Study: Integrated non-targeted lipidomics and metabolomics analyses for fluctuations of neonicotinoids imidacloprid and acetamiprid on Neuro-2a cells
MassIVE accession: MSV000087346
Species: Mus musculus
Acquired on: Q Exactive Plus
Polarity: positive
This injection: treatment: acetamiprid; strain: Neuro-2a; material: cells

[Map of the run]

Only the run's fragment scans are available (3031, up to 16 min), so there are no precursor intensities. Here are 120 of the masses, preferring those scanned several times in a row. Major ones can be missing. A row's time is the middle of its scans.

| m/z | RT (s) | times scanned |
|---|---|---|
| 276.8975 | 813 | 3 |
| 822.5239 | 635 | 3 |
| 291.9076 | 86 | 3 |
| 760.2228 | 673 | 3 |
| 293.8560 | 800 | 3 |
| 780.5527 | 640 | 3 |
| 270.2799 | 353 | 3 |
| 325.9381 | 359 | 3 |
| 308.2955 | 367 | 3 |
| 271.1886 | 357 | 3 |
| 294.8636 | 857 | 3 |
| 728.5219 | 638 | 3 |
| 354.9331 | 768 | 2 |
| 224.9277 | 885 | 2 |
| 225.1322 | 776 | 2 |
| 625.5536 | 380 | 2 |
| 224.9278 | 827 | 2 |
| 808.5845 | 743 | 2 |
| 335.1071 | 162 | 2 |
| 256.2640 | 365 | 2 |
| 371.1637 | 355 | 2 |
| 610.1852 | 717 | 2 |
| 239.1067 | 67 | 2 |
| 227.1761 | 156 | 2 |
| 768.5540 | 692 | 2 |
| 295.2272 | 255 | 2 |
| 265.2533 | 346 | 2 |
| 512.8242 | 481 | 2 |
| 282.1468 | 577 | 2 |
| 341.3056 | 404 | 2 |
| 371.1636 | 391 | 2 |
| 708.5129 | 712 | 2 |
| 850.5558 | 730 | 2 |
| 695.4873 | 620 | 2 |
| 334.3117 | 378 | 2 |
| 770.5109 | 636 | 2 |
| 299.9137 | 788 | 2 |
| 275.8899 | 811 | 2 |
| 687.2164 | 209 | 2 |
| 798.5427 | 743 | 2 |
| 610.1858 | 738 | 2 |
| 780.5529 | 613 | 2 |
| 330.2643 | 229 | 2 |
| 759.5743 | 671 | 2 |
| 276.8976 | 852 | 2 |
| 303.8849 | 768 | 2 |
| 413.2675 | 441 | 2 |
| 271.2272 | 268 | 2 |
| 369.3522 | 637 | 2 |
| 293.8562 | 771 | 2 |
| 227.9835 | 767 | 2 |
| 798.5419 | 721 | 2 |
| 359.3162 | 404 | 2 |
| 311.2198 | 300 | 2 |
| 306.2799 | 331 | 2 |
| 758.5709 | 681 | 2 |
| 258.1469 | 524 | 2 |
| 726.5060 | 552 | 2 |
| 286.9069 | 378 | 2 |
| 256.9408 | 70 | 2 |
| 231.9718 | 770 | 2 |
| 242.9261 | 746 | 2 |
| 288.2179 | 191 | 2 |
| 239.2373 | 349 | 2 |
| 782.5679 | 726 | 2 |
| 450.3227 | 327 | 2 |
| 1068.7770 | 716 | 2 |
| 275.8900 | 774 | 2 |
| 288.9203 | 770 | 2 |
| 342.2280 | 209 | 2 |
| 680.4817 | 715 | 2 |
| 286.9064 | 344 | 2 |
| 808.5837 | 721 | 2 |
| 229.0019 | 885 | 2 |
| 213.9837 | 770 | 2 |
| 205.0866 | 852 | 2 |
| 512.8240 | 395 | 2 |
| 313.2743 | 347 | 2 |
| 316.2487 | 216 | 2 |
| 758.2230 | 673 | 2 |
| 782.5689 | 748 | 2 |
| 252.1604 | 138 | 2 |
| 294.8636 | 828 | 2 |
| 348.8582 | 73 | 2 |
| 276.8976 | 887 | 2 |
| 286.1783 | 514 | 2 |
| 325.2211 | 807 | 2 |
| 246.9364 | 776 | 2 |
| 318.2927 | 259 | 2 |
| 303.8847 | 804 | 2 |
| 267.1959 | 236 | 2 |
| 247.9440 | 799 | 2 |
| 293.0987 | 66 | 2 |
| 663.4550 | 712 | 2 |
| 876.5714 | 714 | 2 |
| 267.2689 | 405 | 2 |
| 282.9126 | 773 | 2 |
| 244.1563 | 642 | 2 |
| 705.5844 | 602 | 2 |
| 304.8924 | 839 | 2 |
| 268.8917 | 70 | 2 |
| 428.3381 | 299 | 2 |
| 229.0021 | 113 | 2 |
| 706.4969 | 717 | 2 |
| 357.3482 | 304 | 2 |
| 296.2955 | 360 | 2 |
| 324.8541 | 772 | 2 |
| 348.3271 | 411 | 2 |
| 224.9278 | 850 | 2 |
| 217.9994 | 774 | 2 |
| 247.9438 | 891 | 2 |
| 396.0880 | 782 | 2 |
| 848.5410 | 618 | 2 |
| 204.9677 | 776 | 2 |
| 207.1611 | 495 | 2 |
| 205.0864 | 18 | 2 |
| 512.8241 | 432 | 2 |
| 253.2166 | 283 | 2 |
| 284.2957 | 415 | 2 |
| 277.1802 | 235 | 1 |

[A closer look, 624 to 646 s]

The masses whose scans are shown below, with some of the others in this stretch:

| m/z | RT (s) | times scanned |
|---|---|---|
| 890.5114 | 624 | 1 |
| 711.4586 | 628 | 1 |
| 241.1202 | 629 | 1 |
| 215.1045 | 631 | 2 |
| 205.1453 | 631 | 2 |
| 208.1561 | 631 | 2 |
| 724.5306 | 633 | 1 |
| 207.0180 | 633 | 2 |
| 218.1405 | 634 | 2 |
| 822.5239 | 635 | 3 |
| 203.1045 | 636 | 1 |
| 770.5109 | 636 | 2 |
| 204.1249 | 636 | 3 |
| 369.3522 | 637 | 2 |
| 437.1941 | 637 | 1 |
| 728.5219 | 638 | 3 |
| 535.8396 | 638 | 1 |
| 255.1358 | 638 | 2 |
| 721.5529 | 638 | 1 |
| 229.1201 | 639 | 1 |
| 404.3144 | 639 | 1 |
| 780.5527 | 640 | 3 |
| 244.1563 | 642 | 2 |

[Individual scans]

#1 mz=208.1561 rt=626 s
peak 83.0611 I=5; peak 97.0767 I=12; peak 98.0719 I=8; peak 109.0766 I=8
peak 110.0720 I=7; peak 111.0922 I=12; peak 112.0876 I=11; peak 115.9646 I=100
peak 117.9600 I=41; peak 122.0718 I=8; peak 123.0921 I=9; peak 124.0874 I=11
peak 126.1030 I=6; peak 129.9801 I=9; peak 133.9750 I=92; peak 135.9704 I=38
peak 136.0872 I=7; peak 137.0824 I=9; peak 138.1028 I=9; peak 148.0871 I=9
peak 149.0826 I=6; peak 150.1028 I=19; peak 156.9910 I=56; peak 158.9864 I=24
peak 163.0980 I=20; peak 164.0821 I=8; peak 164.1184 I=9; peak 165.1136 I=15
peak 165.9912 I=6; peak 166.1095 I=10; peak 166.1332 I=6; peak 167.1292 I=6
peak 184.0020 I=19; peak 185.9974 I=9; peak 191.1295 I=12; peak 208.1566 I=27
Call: Ion formula probably C10H18N5+. This spectrum alone may not be enough to confirm it. Much of the strong signal is not assigned to this ion.

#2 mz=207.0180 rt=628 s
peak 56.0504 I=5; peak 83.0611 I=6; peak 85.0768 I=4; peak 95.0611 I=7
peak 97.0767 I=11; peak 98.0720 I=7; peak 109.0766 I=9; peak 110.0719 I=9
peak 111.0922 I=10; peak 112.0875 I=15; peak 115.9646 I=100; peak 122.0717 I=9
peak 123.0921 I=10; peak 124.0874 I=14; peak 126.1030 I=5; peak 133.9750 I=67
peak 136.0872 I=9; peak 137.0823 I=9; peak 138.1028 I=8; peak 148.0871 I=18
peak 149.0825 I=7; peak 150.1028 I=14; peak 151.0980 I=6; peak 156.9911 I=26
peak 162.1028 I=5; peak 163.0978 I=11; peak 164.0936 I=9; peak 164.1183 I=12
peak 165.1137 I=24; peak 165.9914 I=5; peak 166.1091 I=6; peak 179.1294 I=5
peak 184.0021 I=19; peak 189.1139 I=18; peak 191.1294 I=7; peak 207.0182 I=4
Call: By mass alone: 95.0611 C5H7N2+, 83.0611 C4H7N2+.

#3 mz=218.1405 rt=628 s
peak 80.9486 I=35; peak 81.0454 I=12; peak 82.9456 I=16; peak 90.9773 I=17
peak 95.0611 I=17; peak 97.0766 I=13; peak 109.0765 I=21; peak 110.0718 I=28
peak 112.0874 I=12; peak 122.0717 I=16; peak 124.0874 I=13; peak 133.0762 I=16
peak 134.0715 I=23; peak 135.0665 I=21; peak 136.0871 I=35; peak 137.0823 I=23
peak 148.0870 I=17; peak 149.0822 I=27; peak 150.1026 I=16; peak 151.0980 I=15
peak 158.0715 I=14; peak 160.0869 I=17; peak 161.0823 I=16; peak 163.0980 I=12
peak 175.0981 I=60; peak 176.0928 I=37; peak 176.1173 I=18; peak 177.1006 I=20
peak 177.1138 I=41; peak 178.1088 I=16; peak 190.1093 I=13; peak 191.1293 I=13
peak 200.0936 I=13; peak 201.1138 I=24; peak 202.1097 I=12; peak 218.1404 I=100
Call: Ion formula probably C11H16N5+. This spectrum alone may not be enough to confirm it.
Fragment ions: 81.0454 C4H5N2+; 95.0611 C5H7N2+; 97.0766 C5H9N2+; 109.0765 C6H9N2+; 110.0718 C5H8N3+; 112.0874 C5H10N3+; 122.0717 C6H8N3+ loss of C5H8N2; 124.0874 C6H10N3+ loss of C5H6N2; 133.0762 C8H9N2+ loss of C3H7N3; 134.0715 C7H8N3+ loss of C4H8N2; 135.0665 C6H7N4+ loss of C5H9N; 136.0871 C7H10N3+ loss of C4H6N2; 137.0823 C6H9N4+ loss of C5H7N; 148.0870 C8H10N3+ loss of C3H6N2; 149.0822 C7H9N4+ loss of C4H7N; 150.1026 C8H12N3+ loss of C3H4N2; 151.0980 C7H11N4+ loss of C4H5N; 158.0715 C9H8N3+ loss of C2H8N2; 160.0869 C9H10N3+ loss of C2H6N2; 161.0823 C8H9N4+ loss of C3H7N; 163.0980 C8H11N4+ loss of C3H5N; 175.0981 C9H11N4+ loss of C2H5N; 178.1088 C8H12N5+ loss of C3H4; 190.1093 C9H12N5+ loss of C2H4; 191.1293 C10H15N4+ loss of HCN; 201.1138 C11H13N4+ loss of NH3; 202.1097 C10H12N5+ loss of CH4; 218.1404 precursor

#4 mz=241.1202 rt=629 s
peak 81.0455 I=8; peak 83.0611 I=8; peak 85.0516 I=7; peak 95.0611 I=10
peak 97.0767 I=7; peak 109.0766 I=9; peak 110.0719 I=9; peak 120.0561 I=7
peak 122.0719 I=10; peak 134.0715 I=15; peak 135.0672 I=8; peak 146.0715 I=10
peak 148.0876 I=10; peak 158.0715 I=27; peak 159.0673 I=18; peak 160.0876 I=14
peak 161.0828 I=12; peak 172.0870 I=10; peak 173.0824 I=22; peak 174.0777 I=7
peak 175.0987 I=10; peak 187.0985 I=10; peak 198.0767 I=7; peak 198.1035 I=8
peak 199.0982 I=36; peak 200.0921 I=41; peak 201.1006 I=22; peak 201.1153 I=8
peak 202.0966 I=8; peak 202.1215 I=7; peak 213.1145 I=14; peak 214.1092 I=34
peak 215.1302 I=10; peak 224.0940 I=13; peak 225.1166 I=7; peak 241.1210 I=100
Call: Neutral losses: NH3 to 224.0940, HCN to 214.1092, C6H10O4 to 95.0611. By mass alone: 161.0828 C8H9N4+, 160.0876 C9H10N3+, 159.0673 C8H7N4+, 158.0715 C9H8N3+, 148.0876 C8H10N3+, 146.0715 C8H8N3+, 135.0672 C6H7N4+, 134.0715 C7H8N3+, 122.0719 C6H8N3+, 120.0561 C6H6N3+, 110.0719 C5H8N3+, 109.0766 C6H9N2+, 97.0767 C5H9N2+, 95.0611 C5H7N2+, 83.0611 C4H7N2+, 81.0455 C4H5N2+. Commonly read as 110.0719 (histidine immonium), though other structures fit.

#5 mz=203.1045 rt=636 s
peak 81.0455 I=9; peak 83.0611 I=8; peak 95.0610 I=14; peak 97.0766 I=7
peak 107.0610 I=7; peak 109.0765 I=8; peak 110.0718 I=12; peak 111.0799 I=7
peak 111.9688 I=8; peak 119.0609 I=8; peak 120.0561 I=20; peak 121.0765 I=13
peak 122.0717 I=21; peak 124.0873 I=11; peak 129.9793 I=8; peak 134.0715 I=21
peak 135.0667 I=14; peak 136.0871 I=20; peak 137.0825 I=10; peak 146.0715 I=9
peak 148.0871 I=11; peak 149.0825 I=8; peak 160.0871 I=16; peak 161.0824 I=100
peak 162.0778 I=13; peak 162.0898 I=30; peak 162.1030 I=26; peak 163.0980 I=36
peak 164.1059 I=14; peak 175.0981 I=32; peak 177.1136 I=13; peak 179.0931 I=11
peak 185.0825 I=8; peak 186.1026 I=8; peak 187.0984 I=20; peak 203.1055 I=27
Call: By mass alone: 162.1030 C9H12N3+, 160.0871 C9H10N3+, 148.0871 C8H10N3+, 146.0715 C8H8N3+, 136.0871 C7H10N3+, 134.0715 C7H8N3+, 124.0873 C6H10N3+, 122.0717 C6H8N3+, 120.0561 C6H6N3+, 110.0718 C5H8N3+, 109.0765 C6H9N2+, 97.0766 C5H9N2+, 95.0610 C5H7N2+, 83.0611 C4H7N2+, 81.0455 C4H5N2+.

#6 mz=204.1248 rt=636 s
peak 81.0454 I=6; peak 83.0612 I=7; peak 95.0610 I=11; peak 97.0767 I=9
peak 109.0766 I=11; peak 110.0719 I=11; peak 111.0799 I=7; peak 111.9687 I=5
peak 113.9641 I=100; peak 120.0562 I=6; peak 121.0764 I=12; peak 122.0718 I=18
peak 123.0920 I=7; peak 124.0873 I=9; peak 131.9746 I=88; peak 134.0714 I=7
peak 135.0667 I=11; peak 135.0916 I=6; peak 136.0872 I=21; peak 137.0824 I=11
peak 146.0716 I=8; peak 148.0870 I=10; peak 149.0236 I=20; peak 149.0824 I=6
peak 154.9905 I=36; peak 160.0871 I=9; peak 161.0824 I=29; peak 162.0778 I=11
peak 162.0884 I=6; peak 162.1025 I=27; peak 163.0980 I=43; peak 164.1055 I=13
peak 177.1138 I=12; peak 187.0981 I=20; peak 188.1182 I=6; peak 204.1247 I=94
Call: Ion formula probably C10H14N5+. This spectrum alone may not be enough to confirm it.
Fragment ions: 81.0454 C4H5N2+; 83.0612 C4H7N2+; 95.0610 C5H7N2+; 97.0767 C5H9N2+; 109.0766 C6H9N2+ loss of C4H5N3; 110.0719 C5H8N3+ loss of C5H6N2; 120.0562 C6H6N3+ loss of C4H8N2; 121.0764 C7H9N2+ loss of C3H5N3; 122.0718 C6H8N3+ loss of C4H6N2; 123.0920 C7H11N2+ loss of C3H3N3; 124.0873 C6H10N3+ loss of C4H4N2; 134.0714 C7H8N3+ loss of C3H6N2; 135.0667 C6H7N4+ loss of C4H7N; 135.0916 C8H11N2+ loss of C2H3N3; 136.0872 C7H10N3+ loss of C3H4N2; 137.0824 C6H9N4+ loss of C4H5N; 146.0716 C8H8N3+ loss of C2H6N2; 148.0870 C8H10N3+ loss of C2H4N2; 149.0824 C7H9N4+ loss of C3H5N; 160.0871 C9H10N3+ loss of CH4N2; 161.0824 C8H9N4+ loss of C2H5N; 162.0778 C7H8N5+ loss of C3H6; 162.1025 C9H12N3+ loss of CH2N2; 163.0980 C8H11N4+ loss of C2H3N; 164.1055 C8H12N4+•; 187.0981 C10H11N4+ loss of NH3; 204.1247 precursor

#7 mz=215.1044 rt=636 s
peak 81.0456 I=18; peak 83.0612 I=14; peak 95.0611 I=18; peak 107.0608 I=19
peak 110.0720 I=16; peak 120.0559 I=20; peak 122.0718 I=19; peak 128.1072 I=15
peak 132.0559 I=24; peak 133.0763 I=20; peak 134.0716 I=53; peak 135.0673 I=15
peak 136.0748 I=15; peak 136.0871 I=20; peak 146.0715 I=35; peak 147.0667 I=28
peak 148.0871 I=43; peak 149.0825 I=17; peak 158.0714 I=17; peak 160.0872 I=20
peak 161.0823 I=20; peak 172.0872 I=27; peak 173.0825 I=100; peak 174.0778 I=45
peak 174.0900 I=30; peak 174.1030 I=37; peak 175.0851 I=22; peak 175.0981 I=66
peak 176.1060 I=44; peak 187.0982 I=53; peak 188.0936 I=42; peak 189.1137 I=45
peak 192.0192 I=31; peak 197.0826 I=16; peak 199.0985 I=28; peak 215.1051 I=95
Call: Ion formula probably C10H11N6+. This spectrum alone may not be enough to confirm it.
Fragment ions: 81.0456 C4H5N2+; 83.0612 C4H7N2+; 95.0611 C5H7N2+; 107.0608 C6H7N2+; 110.0720 C5H8N3+; 120.0559 C6H6N3+ loss of C4H5N3; 122.0718 C6H8N3+ loss of C4H3N3; 132.0559 C7H6N3+ loss of C3H5N3; 133.0763 C8H9N2+ loss of C2H2N4; 134.0716 C7H8N3+ loss of C3H3N3; 135.0673 C6H7N4+ loss of C4H4N2; 146.0715 C8H8N3+ loss of C2H3N3; 147.0667 C7H7N4+ loss of C3H4N2; 148.0871 C8H10N3+ loss of C2HN3; 149.0825 C7H9N4+ loss of C3H2N2; 158.0714 C9H8N3+ loss of CH3N3; 160.0872 C9H10N3+ loss of CHN3; 161.0823 C8H9N4+ loss of C2H2N2; 173.0825 C9H9N4+ loss of CH2N2; 174.0778 C8H8N5+ loss of C2H3N; 174.0900 C9H10N4+•; 175.0851 C8H9N5+•; 175.0981 C9H11N4+ loss of CN2; 188.0936 C9H10N5+ loss of HCN; 215.1051 precursor

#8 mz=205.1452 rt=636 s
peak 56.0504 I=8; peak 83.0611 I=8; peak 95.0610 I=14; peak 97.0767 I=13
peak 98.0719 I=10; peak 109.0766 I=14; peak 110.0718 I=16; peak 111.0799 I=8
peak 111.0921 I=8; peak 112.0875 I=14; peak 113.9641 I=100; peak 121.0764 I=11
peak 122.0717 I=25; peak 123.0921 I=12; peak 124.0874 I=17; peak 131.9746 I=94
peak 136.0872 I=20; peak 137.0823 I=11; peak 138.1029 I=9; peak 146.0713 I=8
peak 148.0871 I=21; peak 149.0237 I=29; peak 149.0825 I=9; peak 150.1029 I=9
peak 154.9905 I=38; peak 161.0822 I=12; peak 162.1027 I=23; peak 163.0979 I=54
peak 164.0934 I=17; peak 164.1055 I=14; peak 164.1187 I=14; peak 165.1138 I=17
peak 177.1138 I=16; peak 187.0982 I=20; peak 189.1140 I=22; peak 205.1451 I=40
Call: Neutral losses: C2H4 to 177.1138, C3H6 to 163.0979, C5H8 to 137.0823. By mass alone: 164.1187 C9H14N3+, 150.1029 C8H12N3+, 148.0871 C8H10N3+, 138.1029 C7H12N3+, 136.0872 C7H10N3+, 124.0874 C6H10N3+, 123.0921 C7H11N2+, 122.0717 C6H8N3+, 121.0764 C7H9N2+, 112.0875 C5H10N3+, 111.0921 C6H11N2+, 110.0718 C5H8N3+, 109.0766 C6H9N2+, 98.0719 C4H8N3+, 97.0767 C5H9N2+, 95.0610 C5H7N2+, 83.0611 C4H7N2+. Commonly read as 110.0718 (histidine immonium), though other structures fit.

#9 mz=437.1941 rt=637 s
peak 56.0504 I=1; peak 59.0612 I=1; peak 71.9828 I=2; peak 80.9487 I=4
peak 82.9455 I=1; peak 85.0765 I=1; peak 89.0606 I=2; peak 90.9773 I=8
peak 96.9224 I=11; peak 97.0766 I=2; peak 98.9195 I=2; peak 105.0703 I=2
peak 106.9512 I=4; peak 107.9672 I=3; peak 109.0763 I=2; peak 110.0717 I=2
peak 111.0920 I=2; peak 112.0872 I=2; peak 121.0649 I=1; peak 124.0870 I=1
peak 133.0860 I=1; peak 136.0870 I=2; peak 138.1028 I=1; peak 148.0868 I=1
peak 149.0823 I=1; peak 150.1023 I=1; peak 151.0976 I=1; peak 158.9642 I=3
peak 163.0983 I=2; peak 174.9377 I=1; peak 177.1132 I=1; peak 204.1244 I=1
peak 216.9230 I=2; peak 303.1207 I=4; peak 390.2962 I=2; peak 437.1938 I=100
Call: By mass alone: 138.1028 C7H12N3+, 136.0870 C7H10N3+, 124.0870 C6H10N3+, 112.0872 C5H10N3+, 111.0920 C6H11N2+, 110.0717 C5H8N3+, 109.0763 C6H9N2+, 105.0703 C8H9+, 97.0766 C5H9N2+, 89.0606 C4H9O2+, 85.0765 C4H9N2+, 59.0612 C2H7N2+, 56.0504 C3H6N+. Commonly read as 110.0717 (histidine immonium), 89.0606 (polyethylene glycol unit), though other structures fit.

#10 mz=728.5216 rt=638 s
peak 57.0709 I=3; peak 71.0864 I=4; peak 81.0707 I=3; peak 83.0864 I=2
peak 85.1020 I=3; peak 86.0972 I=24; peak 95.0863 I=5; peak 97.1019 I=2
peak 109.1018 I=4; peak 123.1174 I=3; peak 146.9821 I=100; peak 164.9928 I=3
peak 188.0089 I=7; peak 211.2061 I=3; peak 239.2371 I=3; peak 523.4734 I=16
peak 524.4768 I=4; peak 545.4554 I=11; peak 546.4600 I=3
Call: Likely formula C38H76NO8P ([M+Na]+, ion C38H76NNaO8P+). Likely class: Glycerophospholipids.
Fragment ions: 86.0972 C5H12N+; 95.0863 C7H11+; 146.9821 C2H5NaO4P+; 188.0089 C4H8NNaO4P+; 545.4554 C33H62NaO4+

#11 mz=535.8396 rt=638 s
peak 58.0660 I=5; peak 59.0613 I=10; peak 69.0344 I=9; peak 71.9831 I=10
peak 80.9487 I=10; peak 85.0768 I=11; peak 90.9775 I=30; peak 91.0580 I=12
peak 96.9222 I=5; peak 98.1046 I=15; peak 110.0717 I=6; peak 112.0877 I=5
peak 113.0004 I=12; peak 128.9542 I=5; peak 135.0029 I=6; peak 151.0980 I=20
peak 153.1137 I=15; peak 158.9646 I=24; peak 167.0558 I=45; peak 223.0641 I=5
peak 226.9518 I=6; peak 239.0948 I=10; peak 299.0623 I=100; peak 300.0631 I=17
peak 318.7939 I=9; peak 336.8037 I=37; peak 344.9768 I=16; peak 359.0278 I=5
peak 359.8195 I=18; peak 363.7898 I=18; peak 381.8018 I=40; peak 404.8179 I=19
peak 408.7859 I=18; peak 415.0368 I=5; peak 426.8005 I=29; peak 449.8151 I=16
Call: Reads as inorganic or metal-containing ion.

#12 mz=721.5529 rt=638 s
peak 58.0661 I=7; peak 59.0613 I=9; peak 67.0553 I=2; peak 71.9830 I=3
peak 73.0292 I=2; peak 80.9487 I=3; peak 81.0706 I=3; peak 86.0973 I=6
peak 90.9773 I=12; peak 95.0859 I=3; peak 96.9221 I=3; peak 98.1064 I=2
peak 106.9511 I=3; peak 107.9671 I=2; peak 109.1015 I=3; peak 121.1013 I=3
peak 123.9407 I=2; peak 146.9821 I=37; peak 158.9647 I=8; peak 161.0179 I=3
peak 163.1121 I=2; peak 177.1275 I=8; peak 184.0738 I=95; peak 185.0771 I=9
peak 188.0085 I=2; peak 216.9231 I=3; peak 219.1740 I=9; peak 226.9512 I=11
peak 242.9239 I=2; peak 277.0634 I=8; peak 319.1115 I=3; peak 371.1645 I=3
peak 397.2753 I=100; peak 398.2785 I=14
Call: By mass alone: 86.0973 C5H12N+, 59.0613 C2H7N2+.

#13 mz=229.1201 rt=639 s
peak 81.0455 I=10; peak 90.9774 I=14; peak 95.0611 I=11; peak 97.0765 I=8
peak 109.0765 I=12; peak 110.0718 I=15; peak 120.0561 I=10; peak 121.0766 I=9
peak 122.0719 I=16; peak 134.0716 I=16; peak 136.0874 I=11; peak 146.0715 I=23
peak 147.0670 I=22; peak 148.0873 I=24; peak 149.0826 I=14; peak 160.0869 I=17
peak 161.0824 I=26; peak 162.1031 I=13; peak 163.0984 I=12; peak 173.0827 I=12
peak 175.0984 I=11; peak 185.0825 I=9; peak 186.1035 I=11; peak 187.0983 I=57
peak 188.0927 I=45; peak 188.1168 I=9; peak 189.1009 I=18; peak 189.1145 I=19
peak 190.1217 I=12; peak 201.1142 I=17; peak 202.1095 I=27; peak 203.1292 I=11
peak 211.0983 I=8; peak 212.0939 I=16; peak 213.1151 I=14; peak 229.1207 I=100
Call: Ion formula probably C11H13N6+. This spectrum alone may not be enough to confirm it.
Fragment ions: 81.0455 C4H5N2+; 95.0611 C5H7N2+; 97.0765 C5H9N2+; 109.0765 C6H9N2+; 110.0718 C5H8N3+; 120.0561 C6H6N3+; 121.0766 C7H9N2+; 122.0719 C6H8N3+; 134.0716 C7H8N3+ loss of C4H5N3; 136.0874 C7H10N3+ loss of C4H3N3; 146.0715 C8H8N3+ loss of C3H5N3; 147.0670 C7H7N4+ loss of C4H6N2; 148.0873 C8H10N3+ loss of C3H3N3; 149.0826 C7H9N4+ loss of C4H4N2; 160.0869 C9H10N3+ loss of C2H3N3; 161.0824 C8H9N4+ loss of C3H4N2; 162.1031 C9H12N3+ loss of C2HN3; 163.0984 C8H11N4+ loss of C3H2N2; 173.0827 C9H9N4+ loss of C2H4N2; 175.0984 C9H11N4+ loss of C2H2N2; 185.0825 C10H9N4+ loss of CH4N2; 187.0983 C10H11N4+ loss of CH2N2; 189.1009 C9H11N5+•; 189.1145 C10H13N4+ loss of CN2; 202.1095 C10H12N5+ loss of HCN; 212.0939 C11H10N5+ loss of NH3; 229.1207 precursor

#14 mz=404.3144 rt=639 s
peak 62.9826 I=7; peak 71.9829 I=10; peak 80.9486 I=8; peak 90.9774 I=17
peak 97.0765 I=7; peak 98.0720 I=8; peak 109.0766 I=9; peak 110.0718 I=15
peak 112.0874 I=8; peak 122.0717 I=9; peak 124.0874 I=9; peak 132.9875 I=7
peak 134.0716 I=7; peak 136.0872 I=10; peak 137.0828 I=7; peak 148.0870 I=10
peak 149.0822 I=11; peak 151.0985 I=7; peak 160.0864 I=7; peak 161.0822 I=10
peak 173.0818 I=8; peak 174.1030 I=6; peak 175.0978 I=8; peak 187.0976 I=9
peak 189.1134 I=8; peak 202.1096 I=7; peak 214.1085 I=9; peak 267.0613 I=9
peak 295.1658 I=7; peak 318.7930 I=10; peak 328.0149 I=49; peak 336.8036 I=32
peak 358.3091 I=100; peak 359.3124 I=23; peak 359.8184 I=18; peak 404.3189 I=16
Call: Neutral losses: CH2O2 to 358.3091. By mass alone: 174.1030 C10H12N3+, 173.0818 C8H13O4+, 151.0985 C7H11N4+, 148.0870 C8H10N3+, 137.0828 C6H9N4+, 136.0872 C7H10N3+, 134.0716 C7H8N3+, 124.0874 C6H10N3+, 122.0717 C6H8N3+, 112.0874 C5H10N3+, 110.0718 C5H8N3+, 109.0766 C6H9N2+, 98.0720 C4H8N3+, 97.0765 C5H9N2+. Commonly read as 110.0718 (histidine immonium), though other structures fit.

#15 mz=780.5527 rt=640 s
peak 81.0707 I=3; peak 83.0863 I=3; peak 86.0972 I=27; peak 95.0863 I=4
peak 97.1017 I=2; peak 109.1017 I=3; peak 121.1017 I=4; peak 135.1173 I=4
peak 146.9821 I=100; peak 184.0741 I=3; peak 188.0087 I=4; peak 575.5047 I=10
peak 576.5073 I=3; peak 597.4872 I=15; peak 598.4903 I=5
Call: Likely formula C42H80NO8P ([M+Na]+, ion C42H80NNaO8P+). Likely class: Glycerophospholipids.
Fragment ions: 86.0972 C5H12N+; 95.0863 C7H11+; 146.9821 C2H5NaO4P+; 188.0087 C4H8NNaO4P+

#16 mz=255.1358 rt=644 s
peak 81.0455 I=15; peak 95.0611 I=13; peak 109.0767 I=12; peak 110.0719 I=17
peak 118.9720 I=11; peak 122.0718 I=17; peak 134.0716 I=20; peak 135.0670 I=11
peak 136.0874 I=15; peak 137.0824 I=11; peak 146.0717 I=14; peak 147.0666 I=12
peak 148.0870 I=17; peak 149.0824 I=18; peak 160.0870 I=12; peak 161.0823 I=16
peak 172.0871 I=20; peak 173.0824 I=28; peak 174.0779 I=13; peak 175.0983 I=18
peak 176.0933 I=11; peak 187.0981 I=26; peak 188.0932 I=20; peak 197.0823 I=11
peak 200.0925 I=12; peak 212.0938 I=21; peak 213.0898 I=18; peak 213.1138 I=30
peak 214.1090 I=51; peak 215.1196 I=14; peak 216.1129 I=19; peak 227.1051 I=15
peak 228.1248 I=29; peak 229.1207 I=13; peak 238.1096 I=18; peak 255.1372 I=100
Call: Tentative formulas, best first: C13H15N6+ 0.77. The first would be C13H14N6 as [M+H]+. Under C13H15N6+: peaks explained: 238.1096 C13H12N5+, 229.1207 C11H13N6+, 228.1248 C12H14N5+, 227.1051 C11H11N6+, 214.1090 C11H12N5+, 213.1138 C12H13N4+, 213.0898 C10H9N6+, 212.0938 C11H10N5+, 197.0823 C11H9N4+, 188.0932 C9H10N5+, 187.0981 C10H11N4+, 176.0933 C8H10N5+, 175.0983 C9H11N4+, 174.0779 C8H8N5+, 173.0824 C9H9N4+, 172.0871 C10H10N3+, 161.0823 C8H9N4+, 160.0870 C9H10N3+, 149.0824 C7H9N4+, 148.0870 C8H10N3+, 147.0666 C7H7N4+, 146.0717 C8H8N3+, 137.0824 C6H9N4+, 136.0874 C7H10N3+, 135.0670 C6H7N4+, 134.0716 C7H8N3+, 122.0718 C6H8N3+, 110.0719 C5H8N3+, 109.0767 C6H9N2+, 95.0611 C5H7N2+, 81.0455 C4H5N2+. Neutral losses: NH3 to 238.1096, HCN to 228.1248, C2H4 to 227.1051, C3H6 to 213.0898.

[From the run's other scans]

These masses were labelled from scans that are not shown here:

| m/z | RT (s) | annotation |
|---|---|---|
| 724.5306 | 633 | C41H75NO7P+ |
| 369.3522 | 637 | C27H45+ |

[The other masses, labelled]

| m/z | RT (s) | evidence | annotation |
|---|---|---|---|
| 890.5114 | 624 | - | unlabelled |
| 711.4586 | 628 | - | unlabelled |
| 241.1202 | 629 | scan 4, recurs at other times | unlabelled (perhaps background, or a peak's tail) |
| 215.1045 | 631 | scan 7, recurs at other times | tentatively C10H11N6+ (perhaps background, or a peak's tail) |
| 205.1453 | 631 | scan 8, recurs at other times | unlabelled (perhaps background, or a peak's tail) |
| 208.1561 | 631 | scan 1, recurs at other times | tentatively C10H18N5+ (the spectrum may be mixed) (perhaps background, or a peak's tail) |
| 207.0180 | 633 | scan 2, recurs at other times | unlabelled (perhaps background, or a peak's tail) |
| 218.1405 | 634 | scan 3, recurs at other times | tentatively C11H16N5+ (perhaps background, or a peak's tail) |
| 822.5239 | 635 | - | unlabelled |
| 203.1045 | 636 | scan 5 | unlabelled |
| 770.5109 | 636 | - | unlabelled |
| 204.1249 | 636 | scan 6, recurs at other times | tentatively C10H14N5+ (perhaps background, or a peak's tail) |
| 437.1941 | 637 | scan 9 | unlabelled |
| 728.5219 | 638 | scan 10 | probably C38H76NO8P [M+Na]+ |
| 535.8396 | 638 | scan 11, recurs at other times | probably an inorganic or metal-containing ion (perhaps background, or a peak's tail) |
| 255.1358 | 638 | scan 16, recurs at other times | unlabelled (perhaps background, or a peak's tail) |
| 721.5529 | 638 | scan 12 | unlabelled |
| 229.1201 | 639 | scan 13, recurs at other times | tentatively C11H13N6+ (perhaps background, or a peak's tail) |
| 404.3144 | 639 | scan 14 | unlabelled |
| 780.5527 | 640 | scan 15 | probably C42H80NO8P [M+Na]+ |
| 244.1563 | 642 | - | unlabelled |